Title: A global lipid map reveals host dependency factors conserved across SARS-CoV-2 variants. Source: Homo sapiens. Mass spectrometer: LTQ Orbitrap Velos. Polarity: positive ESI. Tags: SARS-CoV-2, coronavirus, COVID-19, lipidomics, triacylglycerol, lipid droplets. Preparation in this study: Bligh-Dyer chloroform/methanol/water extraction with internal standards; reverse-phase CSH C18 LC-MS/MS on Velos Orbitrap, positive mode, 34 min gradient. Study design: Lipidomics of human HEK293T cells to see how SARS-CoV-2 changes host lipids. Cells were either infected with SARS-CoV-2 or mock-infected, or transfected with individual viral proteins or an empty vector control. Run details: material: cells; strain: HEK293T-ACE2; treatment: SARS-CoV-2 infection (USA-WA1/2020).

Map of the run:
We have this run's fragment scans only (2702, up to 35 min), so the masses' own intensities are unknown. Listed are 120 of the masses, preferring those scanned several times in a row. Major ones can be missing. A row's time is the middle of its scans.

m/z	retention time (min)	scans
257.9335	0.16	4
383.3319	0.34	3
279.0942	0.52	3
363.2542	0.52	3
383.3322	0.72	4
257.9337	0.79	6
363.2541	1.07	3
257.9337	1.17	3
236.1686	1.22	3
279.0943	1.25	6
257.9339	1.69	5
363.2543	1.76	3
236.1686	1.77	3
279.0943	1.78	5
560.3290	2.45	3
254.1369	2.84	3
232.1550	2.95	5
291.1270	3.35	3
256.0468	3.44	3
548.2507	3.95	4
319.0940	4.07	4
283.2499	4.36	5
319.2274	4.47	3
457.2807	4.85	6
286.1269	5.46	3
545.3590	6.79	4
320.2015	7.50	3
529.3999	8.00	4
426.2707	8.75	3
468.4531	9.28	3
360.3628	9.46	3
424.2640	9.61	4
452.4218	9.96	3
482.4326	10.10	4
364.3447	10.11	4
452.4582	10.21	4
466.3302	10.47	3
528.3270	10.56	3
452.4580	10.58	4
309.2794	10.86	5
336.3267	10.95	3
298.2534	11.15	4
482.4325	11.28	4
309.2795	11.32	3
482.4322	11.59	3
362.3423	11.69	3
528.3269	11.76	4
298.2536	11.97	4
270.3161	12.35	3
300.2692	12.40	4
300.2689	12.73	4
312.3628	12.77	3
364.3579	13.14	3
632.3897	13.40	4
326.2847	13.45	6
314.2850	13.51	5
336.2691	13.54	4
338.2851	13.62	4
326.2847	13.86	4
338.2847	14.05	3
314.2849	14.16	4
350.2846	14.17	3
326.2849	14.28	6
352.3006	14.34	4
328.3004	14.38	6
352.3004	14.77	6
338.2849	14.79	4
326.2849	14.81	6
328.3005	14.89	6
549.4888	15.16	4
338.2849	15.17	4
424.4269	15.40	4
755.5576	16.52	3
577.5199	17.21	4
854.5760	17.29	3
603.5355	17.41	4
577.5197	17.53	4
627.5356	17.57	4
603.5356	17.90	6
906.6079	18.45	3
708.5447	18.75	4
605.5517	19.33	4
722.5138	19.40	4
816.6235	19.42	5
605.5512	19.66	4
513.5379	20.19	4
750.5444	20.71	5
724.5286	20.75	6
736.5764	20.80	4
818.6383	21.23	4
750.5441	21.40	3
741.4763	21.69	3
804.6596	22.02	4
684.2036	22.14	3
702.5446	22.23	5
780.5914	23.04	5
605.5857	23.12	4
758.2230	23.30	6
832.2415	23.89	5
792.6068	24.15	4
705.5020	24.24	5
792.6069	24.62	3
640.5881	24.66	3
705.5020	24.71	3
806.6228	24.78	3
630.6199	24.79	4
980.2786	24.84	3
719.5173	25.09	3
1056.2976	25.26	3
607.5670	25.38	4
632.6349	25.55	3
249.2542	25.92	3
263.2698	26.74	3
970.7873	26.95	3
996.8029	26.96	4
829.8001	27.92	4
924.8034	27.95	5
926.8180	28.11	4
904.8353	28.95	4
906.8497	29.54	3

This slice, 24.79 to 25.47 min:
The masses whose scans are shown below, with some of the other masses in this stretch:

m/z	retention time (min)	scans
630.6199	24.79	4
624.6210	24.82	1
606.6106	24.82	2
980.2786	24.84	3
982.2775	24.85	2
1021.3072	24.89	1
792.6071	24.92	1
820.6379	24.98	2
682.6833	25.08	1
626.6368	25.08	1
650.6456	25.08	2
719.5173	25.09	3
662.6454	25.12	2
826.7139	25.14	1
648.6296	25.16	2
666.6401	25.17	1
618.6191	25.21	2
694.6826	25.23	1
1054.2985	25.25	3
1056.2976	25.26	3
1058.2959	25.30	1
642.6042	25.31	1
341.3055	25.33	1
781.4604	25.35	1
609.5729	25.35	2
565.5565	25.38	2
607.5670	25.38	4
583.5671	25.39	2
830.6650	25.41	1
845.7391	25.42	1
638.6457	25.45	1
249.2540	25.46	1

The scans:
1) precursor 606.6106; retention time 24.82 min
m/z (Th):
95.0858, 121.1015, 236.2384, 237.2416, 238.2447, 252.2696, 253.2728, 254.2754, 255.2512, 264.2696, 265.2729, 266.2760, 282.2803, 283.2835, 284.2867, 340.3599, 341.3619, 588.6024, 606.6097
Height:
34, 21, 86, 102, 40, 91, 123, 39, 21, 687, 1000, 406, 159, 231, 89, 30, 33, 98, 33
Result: Tentative composition C40H78NO2+. The selected precursor is its M+2 isotope peak.

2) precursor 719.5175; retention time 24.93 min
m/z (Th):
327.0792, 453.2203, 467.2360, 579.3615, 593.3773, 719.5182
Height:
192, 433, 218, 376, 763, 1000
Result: Tentative composition C46H72O4P+. This scan alone may not settle the call. (p = 0.72).
Fragment ions:
  327.0792: C18H16O4P+
  453.2203: C27H34O4P+
  467.2360: C28H36O4P+
  579.3615: C36H52O4P+
  593.3773: C37H54O4P+
  719.5182: C46H72O4P+ precursor

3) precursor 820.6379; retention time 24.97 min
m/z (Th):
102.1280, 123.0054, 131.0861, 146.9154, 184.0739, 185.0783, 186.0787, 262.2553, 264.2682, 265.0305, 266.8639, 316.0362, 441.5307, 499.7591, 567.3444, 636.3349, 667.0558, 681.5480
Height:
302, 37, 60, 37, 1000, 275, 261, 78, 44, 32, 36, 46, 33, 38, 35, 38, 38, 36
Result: Small ions: 131.0861 C10H11+, 102.1280 C6H16N+.

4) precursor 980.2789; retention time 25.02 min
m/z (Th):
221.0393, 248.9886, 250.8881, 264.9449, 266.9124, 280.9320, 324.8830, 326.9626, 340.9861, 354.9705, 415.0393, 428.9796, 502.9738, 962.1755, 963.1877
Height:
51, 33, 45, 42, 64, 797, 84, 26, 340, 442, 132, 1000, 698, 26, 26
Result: Reads as siloxane background ion. This scan alone may not settle the call. (p = 0.93)

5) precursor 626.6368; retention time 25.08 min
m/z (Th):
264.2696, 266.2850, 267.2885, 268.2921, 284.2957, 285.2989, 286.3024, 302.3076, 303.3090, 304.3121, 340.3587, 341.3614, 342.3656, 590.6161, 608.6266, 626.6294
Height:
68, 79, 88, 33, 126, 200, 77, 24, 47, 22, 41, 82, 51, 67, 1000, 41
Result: Tentative composition C40H82NO3+. The selected precursor is its M+2 isotope peak.

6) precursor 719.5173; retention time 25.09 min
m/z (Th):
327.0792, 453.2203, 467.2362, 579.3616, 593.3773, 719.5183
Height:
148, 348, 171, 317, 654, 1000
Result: Tentative composition C46H72O4P+. This scan alone may not settle the call. (p = 0.72).
Fragment ions:
  327.0792: C18H16O4P+
  453.2203: C27H34O4P+
  467.2362: C28H36O4P+
  579.3616: C36H52O4P+
  593.3773: C37H54O4P+
  719.5183: C46H72O4P+ precursor

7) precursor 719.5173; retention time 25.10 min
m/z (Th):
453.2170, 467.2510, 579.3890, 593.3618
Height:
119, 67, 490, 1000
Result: Tentative composition C46H72O4P+. This scan alone may not settle the call. Some main peaks are unassigned, so the spectrum may be mixed.

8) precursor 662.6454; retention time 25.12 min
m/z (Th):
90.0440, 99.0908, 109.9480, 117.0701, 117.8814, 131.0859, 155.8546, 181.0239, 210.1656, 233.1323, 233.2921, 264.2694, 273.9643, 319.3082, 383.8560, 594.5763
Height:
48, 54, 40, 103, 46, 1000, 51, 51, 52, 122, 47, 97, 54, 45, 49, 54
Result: Candidate ion formulas, none certain: C43H84NO3+ 0.71. If right, neutral C43H83NO3, [M+H]+. If C43H84NO3+: fragments: 264.2694 C18H34N+, 131.0859 C10H11+, 117.0701 C9H9+.

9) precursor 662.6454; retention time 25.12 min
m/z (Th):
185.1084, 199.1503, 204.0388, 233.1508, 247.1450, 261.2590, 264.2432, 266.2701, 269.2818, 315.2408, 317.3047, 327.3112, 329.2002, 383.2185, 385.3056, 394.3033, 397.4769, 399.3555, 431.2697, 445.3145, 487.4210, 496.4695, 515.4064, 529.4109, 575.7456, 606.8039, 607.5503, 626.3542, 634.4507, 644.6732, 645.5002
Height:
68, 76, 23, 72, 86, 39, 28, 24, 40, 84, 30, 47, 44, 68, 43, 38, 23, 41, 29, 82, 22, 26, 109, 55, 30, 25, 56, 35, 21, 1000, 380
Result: Tentative composition C43H84NO3+. This scan alone may not settle the call. Some main peaks are unassigned, so the spectrum may be mixed.

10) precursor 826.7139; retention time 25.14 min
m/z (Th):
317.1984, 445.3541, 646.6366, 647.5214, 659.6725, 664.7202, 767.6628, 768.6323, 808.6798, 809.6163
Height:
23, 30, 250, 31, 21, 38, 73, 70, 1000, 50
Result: Tentative composition C49H96NO8+. This scan alone may not settle the call. (p = 0.70).
Fragment ions:
  808.6798: C49H92O8+•

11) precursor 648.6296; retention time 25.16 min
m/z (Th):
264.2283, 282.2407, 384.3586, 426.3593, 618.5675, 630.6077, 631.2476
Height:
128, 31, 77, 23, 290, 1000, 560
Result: The ion is C42H82NO3+. This scan alone may not settle the call. Some main peaks are unassigned, so the spectrum may be mixed.

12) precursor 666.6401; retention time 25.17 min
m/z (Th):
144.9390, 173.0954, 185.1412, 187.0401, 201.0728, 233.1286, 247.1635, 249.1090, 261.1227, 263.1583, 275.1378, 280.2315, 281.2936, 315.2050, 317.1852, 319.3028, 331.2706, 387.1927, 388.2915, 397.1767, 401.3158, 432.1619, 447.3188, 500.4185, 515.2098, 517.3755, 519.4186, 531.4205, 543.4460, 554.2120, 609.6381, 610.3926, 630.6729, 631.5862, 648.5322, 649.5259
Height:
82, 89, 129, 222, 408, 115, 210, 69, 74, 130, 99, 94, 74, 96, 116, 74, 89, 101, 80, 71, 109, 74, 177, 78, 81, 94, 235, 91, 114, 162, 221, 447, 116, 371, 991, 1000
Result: Tentative composition C42H84NO4+. Some main peaks are unassigned, so the spectrum may be mixed.

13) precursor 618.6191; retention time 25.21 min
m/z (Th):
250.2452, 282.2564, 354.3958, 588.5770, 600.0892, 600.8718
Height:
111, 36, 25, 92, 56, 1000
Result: Tentative composition C41H80NO2+. Some main peaks are unassigned, so the spectrum may be mixed.

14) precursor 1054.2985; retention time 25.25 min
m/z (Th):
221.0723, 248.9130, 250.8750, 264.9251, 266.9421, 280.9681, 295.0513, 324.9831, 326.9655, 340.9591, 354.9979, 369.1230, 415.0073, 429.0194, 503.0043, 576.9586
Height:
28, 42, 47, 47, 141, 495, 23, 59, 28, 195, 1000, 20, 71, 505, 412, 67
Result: Reads as siloxane background ion. This scan alone may not settle the call. (p = 0.93)

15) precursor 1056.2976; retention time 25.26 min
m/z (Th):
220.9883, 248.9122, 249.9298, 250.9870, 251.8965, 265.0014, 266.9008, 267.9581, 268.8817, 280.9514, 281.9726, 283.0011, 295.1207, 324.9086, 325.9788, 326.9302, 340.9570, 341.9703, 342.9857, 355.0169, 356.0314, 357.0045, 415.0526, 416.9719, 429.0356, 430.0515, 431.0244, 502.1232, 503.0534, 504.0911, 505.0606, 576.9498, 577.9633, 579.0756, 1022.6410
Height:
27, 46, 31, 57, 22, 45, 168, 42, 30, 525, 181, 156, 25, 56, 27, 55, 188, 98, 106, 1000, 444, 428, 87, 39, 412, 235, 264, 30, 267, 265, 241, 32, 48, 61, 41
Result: Reads as siloxane background ion. This scan alone may not settle the call. (p = 0.93)

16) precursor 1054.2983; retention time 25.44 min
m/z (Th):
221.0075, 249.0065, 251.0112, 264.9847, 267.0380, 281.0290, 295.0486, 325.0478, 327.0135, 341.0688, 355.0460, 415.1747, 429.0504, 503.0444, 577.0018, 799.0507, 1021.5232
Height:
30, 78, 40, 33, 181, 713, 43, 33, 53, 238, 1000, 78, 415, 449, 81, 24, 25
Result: Reads as siloxane background ion. This scan alone may not settle the call. (p = 0.93)

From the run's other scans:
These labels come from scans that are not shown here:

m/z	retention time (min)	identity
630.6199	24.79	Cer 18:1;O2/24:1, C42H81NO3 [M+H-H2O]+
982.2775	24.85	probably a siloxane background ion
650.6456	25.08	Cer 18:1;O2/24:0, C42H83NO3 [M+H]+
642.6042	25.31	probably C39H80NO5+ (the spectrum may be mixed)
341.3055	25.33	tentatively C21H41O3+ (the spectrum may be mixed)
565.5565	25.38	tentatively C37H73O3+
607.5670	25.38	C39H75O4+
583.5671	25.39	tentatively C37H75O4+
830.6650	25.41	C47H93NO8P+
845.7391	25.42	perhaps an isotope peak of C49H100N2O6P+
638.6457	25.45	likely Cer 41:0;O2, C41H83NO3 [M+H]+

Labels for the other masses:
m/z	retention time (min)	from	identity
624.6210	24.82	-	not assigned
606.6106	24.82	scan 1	perhaps an isotope peak of C40H78NO2+
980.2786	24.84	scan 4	probably a siloxane background ion
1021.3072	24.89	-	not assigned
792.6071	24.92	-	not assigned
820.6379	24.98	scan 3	not assigned
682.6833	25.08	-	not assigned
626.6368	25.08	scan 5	perhaps an isotope peak of C40H82NO3+
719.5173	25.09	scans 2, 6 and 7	tentatively C46H72O4P+
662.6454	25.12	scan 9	tentatively C43H84NO3+ (the spectrum may be mixed)
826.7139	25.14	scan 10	tentatively C49H96NO8+
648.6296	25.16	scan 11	probably C42H82NO3+ (the spectrum may be mixed)
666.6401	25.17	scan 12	tentatively C42H84NO4+ (the spectrum may be mixed)
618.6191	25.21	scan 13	tentatively C41H80NO2+ (the spectrum may be mixed)
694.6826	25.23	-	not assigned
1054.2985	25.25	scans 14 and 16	probably a siloxane background ion
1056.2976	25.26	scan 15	probably a siloxane background ion
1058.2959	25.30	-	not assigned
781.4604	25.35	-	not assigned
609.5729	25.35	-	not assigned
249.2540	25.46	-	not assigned